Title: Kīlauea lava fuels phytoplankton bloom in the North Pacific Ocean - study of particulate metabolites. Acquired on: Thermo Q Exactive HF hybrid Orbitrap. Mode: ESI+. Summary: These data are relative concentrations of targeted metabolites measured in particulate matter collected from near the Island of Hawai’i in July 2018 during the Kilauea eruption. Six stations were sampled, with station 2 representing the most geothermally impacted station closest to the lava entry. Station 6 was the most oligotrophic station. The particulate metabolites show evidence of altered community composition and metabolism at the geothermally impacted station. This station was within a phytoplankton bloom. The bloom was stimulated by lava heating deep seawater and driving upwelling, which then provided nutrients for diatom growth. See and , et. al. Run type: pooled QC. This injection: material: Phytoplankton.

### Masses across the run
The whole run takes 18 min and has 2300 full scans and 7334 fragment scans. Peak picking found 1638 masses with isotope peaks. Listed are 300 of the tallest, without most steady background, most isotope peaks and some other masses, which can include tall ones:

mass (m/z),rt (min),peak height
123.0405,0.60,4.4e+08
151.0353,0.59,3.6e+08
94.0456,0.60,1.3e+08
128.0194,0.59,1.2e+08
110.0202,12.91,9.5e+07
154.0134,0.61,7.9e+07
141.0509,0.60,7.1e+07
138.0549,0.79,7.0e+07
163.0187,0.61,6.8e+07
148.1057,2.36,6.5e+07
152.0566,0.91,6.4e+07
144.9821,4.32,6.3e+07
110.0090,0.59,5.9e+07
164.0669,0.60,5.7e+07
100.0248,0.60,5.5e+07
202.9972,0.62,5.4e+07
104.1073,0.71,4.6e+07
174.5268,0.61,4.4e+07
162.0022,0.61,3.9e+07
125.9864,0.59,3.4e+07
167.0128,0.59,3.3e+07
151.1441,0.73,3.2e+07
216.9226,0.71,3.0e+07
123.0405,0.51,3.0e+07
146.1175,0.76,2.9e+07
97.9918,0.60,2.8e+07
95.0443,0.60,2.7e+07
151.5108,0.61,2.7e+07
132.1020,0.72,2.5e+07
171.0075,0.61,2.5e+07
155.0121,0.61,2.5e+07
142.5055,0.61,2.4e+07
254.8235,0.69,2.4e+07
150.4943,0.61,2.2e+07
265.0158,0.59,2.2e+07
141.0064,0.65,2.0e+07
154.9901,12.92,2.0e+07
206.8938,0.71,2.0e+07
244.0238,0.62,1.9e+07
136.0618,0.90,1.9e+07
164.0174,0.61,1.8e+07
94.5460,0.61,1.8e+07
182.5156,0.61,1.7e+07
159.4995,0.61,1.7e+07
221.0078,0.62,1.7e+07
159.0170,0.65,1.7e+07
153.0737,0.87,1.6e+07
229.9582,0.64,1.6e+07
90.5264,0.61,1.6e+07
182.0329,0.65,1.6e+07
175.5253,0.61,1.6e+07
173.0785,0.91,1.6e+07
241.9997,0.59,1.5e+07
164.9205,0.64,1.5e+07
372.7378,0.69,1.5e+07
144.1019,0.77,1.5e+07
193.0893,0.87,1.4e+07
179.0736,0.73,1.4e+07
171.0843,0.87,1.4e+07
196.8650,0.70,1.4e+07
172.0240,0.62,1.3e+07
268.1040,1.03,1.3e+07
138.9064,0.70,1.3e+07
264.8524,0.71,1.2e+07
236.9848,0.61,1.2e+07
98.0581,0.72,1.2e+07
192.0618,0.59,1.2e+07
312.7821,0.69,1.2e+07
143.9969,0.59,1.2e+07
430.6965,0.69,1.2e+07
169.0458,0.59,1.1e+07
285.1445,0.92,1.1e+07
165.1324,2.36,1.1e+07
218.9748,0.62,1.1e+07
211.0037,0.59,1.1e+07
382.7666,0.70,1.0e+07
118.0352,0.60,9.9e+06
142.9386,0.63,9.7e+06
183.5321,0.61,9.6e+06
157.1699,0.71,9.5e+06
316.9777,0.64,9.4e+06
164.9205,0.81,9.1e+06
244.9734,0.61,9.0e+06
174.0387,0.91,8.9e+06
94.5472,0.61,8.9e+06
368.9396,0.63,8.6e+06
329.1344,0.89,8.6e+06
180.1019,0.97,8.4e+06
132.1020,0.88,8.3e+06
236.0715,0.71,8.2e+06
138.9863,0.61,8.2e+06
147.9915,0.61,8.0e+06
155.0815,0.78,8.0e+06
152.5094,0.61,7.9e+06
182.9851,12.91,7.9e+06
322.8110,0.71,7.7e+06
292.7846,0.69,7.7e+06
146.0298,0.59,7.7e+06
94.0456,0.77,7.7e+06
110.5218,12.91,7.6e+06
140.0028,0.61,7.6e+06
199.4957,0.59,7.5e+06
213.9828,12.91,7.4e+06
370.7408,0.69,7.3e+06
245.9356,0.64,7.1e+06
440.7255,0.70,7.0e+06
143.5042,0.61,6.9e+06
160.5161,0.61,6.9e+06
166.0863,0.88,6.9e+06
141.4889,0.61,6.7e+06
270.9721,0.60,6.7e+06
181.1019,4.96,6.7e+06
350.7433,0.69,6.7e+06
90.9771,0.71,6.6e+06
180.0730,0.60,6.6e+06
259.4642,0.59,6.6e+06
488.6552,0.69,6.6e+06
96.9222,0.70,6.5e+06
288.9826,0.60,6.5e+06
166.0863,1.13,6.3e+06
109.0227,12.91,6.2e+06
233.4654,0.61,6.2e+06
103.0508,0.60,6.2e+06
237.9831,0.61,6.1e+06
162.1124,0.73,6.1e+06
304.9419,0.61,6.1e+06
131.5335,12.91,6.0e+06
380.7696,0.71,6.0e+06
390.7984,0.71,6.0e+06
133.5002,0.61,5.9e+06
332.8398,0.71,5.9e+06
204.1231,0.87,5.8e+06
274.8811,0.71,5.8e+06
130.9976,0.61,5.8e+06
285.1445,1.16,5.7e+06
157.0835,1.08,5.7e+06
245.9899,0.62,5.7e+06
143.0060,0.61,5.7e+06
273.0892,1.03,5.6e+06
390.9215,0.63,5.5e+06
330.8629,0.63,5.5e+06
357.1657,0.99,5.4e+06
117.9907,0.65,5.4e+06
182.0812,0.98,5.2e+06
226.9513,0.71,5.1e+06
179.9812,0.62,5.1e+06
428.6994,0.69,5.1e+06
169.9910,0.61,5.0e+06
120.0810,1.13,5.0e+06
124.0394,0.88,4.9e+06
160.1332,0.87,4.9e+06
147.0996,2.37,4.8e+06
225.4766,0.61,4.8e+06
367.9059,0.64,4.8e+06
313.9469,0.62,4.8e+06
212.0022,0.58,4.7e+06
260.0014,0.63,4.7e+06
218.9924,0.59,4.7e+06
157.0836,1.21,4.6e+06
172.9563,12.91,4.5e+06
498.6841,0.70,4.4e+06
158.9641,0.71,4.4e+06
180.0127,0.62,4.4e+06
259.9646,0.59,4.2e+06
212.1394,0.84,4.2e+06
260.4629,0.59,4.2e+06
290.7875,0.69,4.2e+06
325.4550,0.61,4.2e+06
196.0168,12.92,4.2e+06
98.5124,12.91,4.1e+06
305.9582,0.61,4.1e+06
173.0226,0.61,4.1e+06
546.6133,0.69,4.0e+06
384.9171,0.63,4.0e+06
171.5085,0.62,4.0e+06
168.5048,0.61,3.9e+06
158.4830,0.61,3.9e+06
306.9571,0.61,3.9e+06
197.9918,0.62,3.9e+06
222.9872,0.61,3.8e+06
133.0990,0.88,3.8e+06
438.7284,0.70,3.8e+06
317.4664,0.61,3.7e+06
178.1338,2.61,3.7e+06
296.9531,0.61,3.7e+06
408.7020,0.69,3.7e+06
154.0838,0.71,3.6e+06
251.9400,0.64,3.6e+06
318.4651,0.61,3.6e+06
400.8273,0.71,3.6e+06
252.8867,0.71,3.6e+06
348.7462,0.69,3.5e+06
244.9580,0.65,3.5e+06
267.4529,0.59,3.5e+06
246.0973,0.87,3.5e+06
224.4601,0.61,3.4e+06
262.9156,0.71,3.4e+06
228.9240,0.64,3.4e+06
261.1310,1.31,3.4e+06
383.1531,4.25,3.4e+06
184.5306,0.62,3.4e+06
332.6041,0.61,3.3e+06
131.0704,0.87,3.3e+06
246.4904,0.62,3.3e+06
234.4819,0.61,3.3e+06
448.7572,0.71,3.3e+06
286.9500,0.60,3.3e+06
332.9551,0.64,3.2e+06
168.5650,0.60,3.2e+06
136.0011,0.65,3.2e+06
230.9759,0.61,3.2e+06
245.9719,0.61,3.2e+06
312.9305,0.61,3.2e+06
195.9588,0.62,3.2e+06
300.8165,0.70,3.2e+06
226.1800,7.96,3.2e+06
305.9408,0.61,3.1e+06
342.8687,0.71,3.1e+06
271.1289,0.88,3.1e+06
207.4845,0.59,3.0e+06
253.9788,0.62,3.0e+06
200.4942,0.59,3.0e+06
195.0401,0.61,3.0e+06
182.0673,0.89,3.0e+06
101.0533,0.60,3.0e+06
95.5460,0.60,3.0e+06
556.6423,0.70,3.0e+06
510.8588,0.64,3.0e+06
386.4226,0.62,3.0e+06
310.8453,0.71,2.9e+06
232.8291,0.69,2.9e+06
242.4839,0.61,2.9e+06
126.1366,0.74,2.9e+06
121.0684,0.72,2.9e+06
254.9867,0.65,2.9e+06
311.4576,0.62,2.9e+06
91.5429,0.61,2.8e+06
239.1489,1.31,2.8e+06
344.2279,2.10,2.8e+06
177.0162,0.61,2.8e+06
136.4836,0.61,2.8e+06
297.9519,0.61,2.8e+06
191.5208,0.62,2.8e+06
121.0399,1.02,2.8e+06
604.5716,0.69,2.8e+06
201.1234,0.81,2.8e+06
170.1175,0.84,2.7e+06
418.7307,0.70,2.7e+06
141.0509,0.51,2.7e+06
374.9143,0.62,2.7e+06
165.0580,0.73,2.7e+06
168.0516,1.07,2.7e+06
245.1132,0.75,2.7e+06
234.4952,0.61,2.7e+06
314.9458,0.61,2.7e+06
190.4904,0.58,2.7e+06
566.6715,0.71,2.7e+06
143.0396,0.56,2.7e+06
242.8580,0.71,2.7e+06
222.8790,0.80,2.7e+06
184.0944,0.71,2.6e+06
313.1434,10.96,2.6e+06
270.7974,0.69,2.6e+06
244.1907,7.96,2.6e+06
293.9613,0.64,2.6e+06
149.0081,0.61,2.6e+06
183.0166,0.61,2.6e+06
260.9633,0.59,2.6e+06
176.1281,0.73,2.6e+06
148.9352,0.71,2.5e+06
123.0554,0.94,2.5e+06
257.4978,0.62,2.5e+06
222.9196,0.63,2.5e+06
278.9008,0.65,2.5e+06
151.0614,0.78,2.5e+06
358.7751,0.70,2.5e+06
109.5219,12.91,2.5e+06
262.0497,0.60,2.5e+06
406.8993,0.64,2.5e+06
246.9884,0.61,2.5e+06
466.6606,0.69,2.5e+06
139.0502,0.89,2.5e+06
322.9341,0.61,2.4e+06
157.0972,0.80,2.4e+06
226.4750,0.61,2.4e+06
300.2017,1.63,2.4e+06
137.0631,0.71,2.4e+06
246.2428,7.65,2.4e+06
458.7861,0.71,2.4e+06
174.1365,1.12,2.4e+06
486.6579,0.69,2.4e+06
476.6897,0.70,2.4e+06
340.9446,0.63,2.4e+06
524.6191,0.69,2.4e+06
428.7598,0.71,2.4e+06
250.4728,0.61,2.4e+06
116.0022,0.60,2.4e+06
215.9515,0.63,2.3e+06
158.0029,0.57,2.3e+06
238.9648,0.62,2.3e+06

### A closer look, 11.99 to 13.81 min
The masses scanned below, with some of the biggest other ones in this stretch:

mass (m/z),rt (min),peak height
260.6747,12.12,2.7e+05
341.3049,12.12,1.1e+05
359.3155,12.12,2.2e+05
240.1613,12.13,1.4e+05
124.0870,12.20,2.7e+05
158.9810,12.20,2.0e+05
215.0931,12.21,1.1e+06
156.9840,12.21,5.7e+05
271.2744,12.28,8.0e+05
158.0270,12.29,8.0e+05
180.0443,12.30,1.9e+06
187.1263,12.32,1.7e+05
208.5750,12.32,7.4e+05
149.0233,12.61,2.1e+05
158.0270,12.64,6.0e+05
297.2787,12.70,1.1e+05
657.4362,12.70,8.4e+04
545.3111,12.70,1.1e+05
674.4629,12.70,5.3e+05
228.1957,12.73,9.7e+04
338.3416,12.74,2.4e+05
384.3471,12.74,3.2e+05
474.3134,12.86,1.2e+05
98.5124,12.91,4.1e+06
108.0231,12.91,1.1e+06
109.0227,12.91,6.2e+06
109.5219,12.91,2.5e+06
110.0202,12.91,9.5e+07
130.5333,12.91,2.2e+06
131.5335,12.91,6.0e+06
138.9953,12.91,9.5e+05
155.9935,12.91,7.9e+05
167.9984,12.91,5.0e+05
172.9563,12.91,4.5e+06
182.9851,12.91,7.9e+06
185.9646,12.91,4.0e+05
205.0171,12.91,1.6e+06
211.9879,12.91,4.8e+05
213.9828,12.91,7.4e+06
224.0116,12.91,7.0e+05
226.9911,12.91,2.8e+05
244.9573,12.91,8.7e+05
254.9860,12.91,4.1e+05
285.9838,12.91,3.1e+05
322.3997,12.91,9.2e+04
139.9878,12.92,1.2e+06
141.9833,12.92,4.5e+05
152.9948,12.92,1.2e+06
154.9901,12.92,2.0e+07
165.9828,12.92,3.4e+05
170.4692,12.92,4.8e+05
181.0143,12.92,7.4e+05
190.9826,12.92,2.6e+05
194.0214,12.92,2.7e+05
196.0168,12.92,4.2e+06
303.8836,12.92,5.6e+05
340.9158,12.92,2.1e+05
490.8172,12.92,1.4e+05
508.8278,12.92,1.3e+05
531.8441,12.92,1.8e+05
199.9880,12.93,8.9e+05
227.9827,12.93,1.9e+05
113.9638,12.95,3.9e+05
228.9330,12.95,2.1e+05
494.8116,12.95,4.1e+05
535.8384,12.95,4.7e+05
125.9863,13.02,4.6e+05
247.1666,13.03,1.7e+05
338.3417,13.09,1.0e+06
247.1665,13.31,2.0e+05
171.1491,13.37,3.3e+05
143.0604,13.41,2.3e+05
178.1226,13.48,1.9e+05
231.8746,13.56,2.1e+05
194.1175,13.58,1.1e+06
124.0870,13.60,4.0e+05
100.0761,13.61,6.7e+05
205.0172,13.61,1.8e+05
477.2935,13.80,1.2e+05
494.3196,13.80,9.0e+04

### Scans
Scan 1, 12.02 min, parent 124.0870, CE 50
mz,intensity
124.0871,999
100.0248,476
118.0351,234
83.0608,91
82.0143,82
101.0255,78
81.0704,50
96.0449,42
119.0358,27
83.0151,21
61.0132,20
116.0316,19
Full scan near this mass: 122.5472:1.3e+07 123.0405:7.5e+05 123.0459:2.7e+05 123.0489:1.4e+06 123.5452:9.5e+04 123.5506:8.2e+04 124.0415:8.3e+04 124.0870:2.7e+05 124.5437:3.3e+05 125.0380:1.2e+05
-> Composition C6H10N3+; not identified further. The spectrum may be mixed.

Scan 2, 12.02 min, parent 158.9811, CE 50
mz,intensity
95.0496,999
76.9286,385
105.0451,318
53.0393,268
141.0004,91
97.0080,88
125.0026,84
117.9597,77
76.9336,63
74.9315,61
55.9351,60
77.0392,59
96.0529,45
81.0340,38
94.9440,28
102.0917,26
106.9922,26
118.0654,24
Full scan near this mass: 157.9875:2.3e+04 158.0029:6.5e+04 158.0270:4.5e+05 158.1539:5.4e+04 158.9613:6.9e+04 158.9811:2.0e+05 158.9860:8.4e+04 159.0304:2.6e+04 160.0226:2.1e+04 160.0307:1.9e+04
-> Unassigned.

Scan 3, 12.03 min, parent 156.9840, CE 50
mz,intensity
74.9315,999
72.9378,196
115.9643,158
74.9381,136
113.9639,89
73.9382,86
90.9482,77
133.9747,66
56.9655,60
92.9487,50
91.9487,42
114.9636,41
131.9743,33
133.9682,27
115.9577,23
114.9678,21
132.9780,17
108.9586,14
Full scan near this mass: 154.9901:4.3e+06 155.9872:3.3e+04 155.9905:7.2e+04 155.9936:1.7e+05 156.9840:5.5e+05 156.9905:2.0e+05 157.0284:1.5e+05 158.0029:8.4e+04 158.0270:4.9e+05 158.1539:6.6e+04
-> Reads as inorganic or metal-containing ion. Confidence 0.80.

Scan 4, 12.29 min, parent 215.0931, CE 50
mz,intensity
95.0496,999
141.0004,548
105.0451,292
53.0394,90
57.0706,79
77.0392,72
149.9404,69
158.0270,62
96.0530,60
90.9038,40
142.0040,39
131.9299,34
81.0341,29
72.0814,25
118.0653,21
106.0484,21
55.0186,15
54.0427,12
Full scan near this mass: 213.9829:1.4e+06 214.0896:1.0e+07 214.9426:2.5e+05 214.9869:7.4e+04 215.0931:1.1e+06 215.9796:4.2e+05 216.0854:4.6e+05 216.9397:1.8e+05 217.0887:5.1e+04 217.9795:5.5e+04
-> No annotation.

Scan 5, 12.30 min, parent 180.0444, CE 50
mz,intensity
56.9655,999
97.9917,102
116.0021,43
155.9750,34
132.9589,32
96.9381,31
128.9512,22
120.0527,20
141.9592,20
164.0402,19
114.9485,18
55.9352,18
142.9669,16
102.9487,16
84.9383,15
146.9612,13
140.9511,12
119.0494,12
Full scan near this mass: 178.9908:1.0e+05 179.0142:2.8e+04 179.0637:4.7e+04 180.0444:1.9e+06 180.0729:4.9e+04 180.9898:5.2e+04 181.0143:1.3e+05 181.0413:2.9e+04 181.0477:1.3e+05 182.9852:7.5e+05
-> Reads as calcium adduct ion (CaC6H10N3O+). Confidence 0.90.

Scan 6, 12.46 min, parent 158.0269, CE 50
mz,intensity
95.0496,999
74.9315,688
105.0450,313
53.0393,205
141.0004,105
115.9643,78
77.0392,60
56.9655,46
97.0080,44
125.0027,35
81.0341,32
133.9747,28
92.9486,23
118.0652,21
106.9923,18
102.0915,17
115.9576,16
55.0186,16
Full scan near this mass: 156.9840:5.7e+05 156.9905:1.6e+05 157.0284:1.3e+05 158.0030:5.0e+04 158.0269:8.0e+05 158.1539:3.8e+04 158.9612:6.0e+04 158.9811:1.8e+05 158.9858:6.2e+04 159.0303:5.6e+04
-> Composition C6H8NO2S+; not identified further. Confidence 1.00. Likely class: Benzene and substituted derivatives.
Annotated peaks: m/z 53.0393 C4H5+ | m/z 77.0392 C6H5+ (loss of H3NO2S) | m/z 95.0496 C6H7O+ (loss of HNOS) | m/z 141.0004 C6H5O2S+ (loss of NH3)

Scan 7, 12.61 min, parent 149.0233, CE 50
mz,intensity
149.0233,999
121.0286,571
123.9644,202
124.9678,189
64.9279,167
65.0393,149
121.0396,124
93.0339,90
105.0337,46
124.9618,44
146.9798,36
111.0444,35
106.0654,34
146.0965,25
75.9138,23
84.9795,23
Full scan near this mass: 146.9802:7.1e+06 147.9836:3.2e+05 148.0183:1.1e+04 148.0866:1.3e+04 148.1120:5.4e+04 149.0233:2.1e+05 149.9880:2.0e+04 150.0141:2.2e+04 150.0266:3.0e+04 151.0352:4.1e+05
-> Composition C8H5O3+; not identified further. Confidence 0.99.
Annotated peaks: m/z 65.0393 C5H5+ (loss of C3O3) | m/z 93.0339 C6H5O+ (loss of C2O2) | m/z 105.0337 C7H5O+ (loss of CO2) | m/z 121.0286 C7H5O2+ (loss of CO) | m/z 149.0233 C8H5O3+ precursor

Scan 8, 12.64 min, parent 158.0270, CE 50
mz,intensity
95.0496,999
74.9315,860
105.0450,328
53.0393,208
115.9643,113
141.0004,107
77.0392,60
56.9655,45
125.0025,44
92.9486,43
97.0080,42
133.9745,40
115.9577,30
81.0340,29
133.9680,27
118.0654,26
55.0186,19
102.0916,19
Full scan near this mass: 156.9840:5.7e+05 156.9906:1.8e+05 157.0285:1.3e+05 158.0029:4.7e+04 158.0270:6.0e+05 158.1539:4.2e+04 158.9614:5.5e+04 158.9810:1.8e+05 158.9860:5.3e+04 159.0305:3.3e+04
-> Composition C6H8NO2S+; not identified further. Confidence 1.00. Likely class: Benzene and substituted derivatives.
Annotated peaks: m/z 53.0393 C4H5+ | m/z 77.0392 C6H5+ (loss of H3NO2S) | m/z 95.0496 C6H7O+ (loss of HNOS) | m/z 141.0004 C6H5O2S+ (loss of NH3)

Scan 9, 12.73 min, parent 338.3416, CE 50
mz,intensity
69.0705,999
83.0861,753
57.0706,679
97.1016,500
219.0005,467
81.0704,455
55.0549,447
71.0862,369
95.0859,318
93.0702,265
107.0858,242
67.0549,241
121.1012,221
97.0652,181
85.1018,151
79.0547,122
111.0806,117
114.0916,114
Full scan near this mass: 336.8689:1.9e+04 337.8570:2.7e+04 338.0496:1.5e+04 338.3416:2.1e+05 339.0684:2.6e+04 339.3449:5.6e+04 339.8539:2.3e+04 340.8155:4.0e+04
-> Likely formula C22H43NO ([M+H]+, ion C22H44NO+). Confidence 0.95. Likely class: Fatty Acyls.
Annotated peaks: m/z 55.0549 C4H7+ | m/z 57.0706 C4H9+ | m/z 67.0549 C5H7+ | m/z 69.0705 C5H9+ | m/z 71.0862 C5H11+ | m/z 79.0547 C6H7+ | m/z 81.0704 C6H9+ | m/z 83.0861 C6H11+ | m/z 85.1018 C6H13+ | m/z 93.0702 C7H9+ | m/z 95.0859 C7H11+ | m/z 97.0652 C6H9O+ | m/z 97.1016 C7H13+ | m/z 107.0858 C8H11+ | m/z 111.0806 C7H11O+ | m/z 114.0916 C6H12NO+ | m/z 121.1012 C9H13+

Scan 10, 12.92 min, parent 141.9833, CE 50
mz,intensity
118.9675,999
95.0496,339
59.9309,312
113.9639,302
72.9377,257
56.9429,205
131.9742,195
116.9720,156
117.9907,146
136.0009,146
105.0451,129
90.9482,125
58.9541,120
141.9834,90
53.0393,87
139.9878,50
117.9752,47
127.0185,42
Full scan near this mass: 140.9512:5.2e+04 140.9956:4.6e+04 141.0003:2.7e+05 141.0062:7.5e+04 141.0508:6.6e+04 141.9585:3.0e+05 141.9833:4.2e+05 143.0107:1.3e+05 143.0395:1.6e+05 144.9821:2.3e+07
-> Reads as inorganic or metal-containing ion. Confidence 0.80.

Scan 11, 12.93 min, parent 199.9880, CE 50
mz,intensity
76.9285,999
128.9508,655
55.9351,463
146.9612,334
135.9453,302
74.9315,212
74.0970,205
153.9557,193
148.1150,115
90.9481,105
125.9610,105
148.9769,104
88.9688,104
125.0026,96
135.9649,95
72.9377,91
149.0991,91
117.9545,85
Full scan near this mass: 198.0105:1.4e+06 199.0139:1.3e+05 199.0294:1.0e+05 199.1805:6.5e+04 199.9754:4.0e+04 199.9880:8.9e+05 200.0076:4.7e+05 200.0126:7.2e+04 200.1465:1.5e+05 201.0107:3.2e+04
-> Reads as inorganic or metal-containing ion. Confidence 0.80.

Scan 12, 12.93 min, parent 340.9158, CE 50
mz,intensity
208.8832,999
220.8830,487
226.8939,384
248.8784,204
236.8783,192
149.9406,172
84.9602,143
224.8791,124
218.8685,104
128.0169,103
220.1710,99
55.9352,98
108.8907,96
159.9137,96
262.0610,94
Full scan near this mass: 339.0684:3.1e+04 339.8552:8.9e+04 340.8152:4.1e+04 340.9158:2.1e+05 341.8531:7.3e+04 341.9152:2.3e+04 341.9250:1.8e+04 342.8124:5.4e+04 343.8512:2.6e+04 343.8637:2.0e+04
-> Reads as inorganic or metal-containing ion. Confidence 0.65.

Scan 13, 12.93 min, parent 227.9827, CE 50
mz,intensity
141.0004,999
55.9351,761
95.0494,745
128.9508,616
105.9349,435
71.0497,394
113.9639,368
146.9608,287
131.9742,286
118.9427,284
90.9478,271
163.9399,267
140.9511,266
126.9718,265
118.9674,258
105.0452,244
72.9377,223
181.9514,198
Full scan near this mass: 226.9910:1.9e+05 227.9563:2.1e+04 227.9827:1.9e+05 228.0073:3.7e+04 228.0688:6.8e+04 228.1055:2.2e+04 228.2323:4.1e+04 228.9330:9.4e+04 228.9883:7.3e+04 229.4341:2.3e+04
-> Reads as inorganic or metal-containing ion. Confidence 0.65. The spectrum may be mixed.

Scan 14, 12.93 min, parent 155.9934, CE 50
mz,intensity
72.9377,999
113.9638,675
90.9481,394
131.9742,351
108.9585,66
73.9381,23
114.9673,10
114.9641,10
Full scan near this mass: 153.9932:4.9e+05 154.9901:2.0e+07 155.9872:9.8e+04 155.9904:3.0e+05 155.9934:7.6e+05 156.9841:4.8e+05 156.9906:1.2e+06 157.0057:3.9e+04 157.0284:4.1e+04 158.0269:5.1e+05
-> Reads as inorganic or metal-containing ion. Confidence 0.80.

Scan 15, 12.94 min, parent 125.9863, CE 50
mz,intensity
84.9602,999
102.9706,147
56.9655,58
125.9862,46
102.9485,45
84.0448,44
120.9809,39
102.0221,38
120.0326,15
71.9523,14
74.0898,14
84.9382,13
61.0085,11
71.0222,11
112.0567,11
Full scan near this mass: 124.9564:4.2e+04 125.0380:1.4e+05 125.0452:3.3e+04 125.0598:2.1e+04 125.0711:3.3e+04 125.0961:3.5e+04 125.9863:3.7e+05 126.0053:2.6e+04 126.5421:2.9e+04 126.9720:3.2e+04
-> Reads as calcium adduct ion (CaC3H4NO2+). Confidence 0.65.

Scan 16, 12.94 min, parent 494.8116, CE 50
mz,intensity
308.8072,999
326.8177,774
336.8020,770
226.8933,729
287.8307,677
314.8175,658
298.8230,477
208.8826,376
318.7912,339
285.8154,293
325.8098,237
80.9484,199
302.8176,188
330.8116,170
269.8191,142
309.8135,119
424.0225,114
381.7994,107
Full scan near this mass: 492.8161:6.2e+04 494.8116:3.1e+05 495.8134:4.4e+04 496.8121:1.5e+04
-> Reads as inorganic or metal-containing ion. Confidence 0.65.

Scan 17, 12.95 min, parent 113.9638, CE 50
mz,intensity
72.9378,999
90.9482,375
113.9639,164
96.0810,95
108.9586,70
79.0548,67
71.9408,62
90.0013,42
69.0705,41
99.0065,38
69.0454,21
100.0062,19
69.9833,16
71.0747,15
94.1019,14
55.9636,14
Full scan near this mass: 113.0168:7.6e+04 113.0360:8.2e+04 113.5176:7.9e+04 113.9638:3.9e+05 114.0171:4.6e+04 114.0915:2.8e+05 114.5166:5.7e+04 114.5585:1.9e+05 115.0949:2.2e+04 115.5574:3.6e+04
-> Not annotated. The spectrum may be mixed.

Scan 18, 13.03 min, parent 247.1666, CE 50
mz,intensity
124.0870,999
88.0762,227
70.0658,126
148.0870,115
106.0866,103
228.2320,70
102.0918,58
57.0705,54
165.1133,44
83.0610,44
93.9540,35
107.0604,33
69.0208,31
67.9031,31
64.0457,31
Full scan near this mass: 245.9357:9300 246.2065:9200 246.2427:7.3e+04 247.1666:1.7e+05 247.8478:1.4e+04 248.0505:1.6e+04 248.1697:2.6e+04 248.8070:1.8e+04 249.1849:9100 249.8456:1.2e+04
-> Composition C12H19N6+; not identified further. Confidence 0.97.
Annotated peaks: m/z 57.0705 C4H9+ | m/z 70.0658 C4H8N+ | m/z 83.0610 C4H7N2+ | m/z 124.0870 C6H10N3+ | m/z 148.0870 C8H10N3+ (loss of C4H9N3) | m/z 165.1133 C8H13N4+ (loss of C4H6N2)

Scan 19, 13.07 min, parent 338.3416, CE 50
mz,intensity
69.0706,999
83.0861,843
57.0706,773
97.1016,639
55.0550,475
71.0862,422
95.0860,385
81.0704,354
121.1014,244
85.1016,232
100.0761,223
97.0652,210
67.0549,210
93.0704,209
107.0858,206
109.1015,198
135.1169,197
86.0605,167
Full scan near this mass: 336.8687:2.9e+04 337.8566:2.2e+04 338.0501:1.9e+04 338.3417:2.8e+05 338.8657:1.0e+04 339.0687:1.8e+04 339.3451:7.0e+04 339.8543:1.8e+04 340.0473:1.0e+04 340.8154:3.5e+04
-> Likely formula C22H43NO ([M+H]+, ion C22H44NO+). Confidence 0.96. Likely class: Fatty Acyls.
Annotated peaks: m/z 55.0550 C4H7+ | m/z 57.0706 C4H9+ | m/z 67.0549 C5H7+ | m/z 69.0706 C5H9+ | m/z 71.0862 C5H11+ | m/z 81.0704 C6H9+ | m/z 83.0861 C6H11+ | m/z 85.1016 C6H13+ | m/z 86.0605 C4H8NO+ | m/z 93.0704 C7H9+ | m/z 95.0860 C7H11+ | m/z 97.0652 C6H9O+ | m/z 97.1016 C7H13+ | m/z 100.0761 C5H10NO+ | m/z 107.0858 C8H11+ | m/z 109.1015 C8H13+ | m/z 121.1014 C9H13+ | m/z 135.1169 C10H15+

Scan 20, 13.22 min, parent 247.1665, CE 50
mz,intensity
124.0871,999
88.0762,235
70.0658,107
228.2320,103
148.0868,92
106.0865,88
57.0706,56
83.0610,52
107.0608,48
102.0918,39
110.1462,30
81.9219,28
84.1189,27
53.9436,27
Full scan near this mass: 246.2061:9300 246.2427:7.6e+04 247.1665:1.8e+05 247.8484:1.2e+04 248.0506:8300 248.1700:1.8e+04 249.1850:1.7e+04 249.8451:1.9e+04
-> Composition C12H19N6+; not identified further. Confidence 0.97.
Annotated peaks: m/z 57.0706 C4H9+ | m/z 70.0658 C4H8N+ | m/z 83.0610 C4H7N2+ | m/z 107.0608 C6H7N2+ | m/z 124.0871 C6H10N3+ | m/z 148.0868 C8H10N3+ (loss of C4H9N3)

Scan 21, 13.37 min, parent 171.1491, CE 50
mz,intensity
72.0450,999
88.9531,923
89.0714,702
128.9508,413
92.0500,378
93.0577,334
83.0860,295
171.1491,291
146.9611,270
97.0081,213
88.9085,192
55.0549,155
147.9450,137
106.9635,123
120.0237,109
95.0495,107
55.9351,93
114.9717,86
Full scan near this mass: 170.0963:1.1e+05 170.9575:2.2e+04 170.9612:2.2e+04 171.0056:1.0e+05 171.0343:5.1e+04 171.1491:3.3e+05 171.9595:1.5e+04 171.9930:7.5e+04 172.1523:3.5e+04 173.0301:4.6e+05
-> Likely formula C9H18N2O ([M+H]+, ion C9H19N2O+). Confidence 0.96.
Annotated peaks: m/z 55.0549 C4H7+ | m/z 72.0450 C3H6NO+ (loss of C6H13N) | m/z 83.0860 C6H11+ (loss of C3H8N2O) | m/z 89.0714 C3H9N2O+ (loss of C6H10) | m/z 92.0500 C6H6N+ | m/z 93.0577 C6H7N+• | m/z 171.1491 C9H19N2O+ precursor
Chance of each structure for C9H18N2O [M+H]+: 3-Cyclohexyl-1,1-dimethylurea, CN(C)C(=O)NC1CCCCC1: 10% | none of these: 90%

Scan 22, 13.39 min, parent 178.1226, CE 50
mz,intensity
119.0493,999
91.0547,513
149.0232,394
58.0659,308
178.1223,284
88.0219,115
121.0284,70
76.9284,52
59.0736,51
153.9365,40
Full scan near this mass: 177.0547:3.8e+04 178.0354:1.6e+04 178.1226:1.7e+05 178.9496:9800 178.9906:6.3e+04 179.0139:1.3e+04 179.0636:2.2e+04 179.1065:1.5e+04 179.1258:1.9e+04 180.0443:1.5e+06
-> Composition C11H16NO+; not identified further. Confidence 1.00.
Annotated peaks: m/z 58.0659 C3H8N+ | m/z 91.0547 C7H7+ (loss of C4H9NO) | m/z 119.0493 C8H7O+ (loss of C3H9N) | m/z 178.1223 C11H16NO+ precursor
Chance of each structure for C11H16NO [M]+: (3-formylphenyl)methyl-trimethylazanium, C[N+](C)(C)Cc1cccc(C=O)c1: 17% | (2-formylphenyl)methyl-trimethylazanium, C[N+](C)(C)Cc1ccccc1C=O: 17% | trimethyl(phenacyl)azanium, C[N+](C)(C)CC(=O)c1ccccc1: 16% | (4-formylphenyl)methyl-trimethylazanium, C[N+](C)(C)Cc1ccc(C=O)cc1: 4% | none of these: 46%

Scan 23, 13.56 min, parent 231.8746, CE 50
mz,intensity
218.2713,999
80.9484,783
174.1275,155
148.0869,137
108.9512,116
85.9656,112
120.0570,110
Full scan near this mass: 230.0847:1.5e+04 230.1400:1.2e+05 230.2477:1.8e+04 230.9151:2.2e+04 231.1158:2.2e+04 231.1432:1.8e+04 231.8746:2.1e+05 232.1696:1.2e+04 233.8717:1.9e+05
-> Reads as inorganic or metal-containing ion. A better scan would help confirm this. Confidence 0.78.

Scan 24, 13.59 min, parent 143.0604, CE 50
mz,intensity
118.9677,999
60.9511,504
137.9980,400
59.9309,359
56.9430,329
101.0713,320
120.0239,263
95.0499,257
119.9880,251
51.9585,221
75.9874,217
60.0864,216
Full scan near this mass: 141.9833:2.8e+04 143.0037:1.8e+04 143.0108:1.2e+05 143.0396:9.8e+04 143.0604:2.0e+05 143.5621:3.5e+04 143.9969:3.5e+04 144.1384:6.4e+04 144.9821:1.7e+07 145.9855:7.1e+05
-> Unassigned. The spectrum may be mixed.

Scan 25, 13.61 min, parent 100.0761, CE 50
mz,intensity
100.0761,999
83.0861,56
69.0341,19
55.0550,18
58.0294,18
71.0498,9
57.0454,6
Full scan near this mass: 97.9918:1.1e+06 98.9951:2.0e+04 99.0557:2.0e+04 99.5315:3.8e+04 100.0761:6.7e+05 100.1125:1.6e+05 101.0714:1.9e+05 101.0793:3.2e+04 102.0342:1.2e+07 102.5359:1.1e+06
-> Ion formula probably C5H10NO+. Confidence 0.85.
Annotated peaks: m/z 55.0550 C4H7+ (loss of CH3NO) | m/z 58.0294 C2H4NO+ (loss of C3H6) | m/z 69.0341 C4H5O+ (loss of CH5N) | m/z 71.0498 C4H7O+ (loss of CH3N) | m/z 100.0761 C5H10NO+ precursor

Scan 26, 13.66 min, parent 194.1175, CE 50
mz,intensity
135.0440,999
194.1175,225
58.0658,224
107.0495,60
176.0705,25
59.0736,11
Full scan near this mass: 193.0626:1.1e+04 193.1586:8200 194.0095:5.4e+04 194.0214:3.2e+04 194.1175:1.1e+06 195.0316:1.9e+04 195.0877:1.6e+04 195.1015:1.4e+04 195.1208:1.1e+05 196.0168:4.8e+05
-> Tentatively (4-carboxyphenyl)methyl-trimethylazanium, C[N+](C)(C)Cc1ccc(C(=O)O)cc1 (C11H16NO2, [M]+). Confidence 0.58.
Annotated peaks: m/z 58.0658 C3H8N+ | m/z 107.0495 C7H7O+ (loss of C4H9NO) | m/z 135.0440 C8H7O2+ (loss of C3H9N) | m/z 194.1175 C11H16NO2+ precursor
Chance of each structure for C11H16NO2 [M]+: (4-carboxyphenyl)methyl-trimethylazanium, C[N+](C)(C)Cc1ccc(C(=O)O)cc1: 58% | (3-carboxyphenyl)methyl-trimethylazanium, C[N+](C)(C)Cc1cccc(C(=O)O)c1: 6% | none of these: 36%

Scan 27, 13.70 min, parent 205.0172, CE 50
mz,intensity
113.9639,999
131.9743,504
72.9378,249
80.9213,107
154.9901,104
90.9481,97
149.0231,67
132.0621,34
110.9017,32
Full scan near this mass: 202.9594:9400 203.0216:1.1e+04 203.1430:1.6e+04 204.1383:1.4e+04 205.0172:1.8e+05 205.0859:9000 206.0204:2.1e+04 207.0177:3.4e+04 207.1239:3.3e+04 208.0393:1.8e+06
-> Reads as inorganic or metal-containing ion. Confidence 0.80.

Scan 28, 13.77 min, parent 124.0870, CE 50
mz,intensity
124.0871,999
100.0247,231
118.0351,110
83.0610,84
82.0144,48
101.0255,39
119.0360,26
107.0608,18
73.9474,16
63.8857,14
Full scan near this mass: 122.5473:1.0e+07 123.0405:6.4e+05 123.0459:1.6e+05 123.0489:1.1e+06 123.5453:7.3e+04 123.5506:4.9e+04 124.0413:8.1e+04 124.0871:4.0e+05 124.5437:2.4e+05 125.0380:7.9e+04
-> Composition C6H10N3+; not identified further. The spectrum may be mixed.

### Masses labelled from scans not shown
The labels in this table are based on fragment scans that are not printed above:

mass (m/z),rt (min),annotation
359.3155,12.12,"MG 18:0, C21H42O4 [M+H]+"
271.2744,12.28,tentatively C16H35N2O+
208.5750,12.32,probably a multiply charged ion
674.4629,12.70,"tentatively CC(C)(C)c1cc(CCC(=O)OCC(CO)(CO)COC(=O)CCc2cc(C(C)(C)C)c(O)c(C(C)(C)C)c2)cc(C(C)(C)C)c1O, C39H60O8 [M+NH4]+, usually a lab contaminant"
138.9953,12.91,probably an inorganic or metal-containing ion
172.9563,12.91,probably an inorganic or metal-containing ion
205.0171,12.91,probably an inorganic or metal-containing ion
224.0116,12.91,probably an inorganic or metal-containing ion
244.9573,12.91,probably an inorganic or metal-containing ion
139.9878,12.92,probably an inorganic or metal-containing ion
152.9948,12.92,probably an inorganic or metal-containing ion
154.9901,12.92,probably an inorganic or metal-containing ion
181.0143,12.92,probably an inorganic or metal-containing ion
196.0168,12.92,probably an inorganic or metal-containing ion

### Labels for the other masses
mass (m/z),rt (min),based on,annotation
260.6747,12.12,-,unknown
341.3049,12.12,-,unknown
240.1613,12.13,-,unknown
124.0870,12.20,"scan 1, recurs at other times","probably C6H10N3+ (the spectrum may be mixed) (perhaps background, or a peak's tail)"
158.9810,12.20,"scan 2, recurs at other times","unknown (perhaps background, or a peak's tail)"
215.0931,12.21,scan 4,unknown
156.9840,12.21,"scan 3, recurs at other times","probably an inorganic or metal-containing ion (perhaps background, or a peak's tail)"
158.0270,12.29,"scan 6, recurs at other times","C6H8NO2S+ (perhaps background, or a peak's tail)"
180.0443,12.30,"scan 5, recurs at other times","probably a calcium adduct ion (perhaps background, or a peak's tail)"
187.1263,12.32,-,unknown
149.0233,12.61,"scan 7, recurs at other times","C8H5O3+ (perhaps background, or a peak's tail)"
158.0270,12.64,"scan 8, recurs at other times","C6H8NO2S+ (perhaps background, or a peak's tail)"
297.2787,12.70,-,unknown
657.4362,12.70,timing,"probably [M+H]+ of the molecule that gives 674.4629 (C39H60O8), usually a lab contaminant"
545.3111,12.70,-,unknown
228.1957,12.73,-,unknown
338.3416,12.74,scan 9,probably C22H43NO [M+H]+
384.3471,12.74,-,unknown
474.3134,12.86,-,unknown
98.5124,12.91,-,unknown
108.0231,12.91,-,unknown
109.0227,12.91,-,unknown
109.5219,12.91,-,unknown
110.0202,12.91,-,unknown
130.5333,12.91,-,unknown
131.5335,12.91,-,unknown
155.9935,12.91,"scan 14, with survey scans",probably an isotope peak of 154.9901
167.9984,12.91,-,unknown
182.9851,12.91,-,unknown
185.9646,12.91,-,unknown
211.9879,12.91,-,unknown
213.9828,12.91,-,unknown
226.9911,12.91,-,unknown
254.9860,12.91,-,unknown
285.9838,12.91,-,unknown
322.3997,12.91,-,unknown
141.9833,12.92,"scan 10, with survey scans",probably an isotope peak of 139.9878
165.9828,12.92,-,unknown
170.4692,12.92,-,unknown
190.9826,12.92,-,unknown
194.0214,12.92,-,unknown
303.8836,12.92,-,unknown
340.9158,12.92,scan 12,probably an inorganic or metal-containing ion
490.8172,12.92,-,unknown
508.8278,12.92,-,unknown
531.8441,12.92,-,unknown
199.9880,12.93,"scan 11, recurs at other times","probably an inorganic or metal-containing ion (perhaps background, or a peak's tail)"
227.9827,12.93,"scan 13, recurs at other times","probably an inorganic or metal-containing ion (perhaps background, or a peak's tail)"
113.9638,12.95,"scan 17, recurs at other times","unknown (perhaps background, or a peak's tail)"
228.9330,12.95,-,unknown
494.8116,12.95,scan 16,probably an inorganic or metal-containing ion
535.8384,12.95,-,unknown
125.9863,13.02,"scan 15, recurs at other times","probably a calcium adduct ion (perhaps background, or a peak's tail)"
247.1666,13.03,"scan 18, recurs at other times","C12H19N6+ (perhaps background, or a peak's tail)"
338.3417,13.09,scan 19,probably C22H43NO [M+H]+
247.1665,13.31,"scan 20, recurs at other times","C12H19N6+ (perhaps background, or a peak's tail)"
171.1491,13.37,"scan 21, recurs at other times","probably C9H18N2O [M+H]+ (perhaps background, or a peak's tail)"
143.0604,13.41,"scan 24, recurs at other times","unknown (perhaps background, or a peak's tail)"
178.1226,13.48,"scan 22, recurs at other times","C11H16NO+ (perhaps background, or a peak's tail)"
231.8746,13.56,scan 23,probably an inorganic or metal-containing ion
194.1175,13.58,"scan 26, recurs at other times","tentatively (4-carboxyphenyl)methyl-trimethylazanium, C11H16NO2 [M]+, usually a lab contaminant (perhaps background, or a peak's tail)"
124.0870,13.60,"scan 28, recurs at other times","probably C6H10N3+ (the spectrum may be mixed) (perhaps background, or a peak's tail)"
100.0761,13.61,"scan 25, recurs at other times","tentatively C5H10NO+ (perhaps background, or a peak's tail)"
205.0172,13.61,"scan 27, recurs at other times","probably an inorganic or metal-containing ion (perhaps background, or a peak's tail)"
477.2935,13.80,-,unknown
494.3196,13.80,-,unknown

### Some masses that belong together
- At 12.70 min, 2 masses probably come from one molecule, tentatively CC(C)(C)c1cc(CCC(=O)OCC(CO)(CO)COC(=O)CCc2cc(C(C)(C)C)c(O)c(C(C)(C)C)c2)cc(C(C)(C)C)c1O (C39H60O8), usually a lab contaminant: 674.4629 [M+NH4]+ and 657.4362 [M+H]+.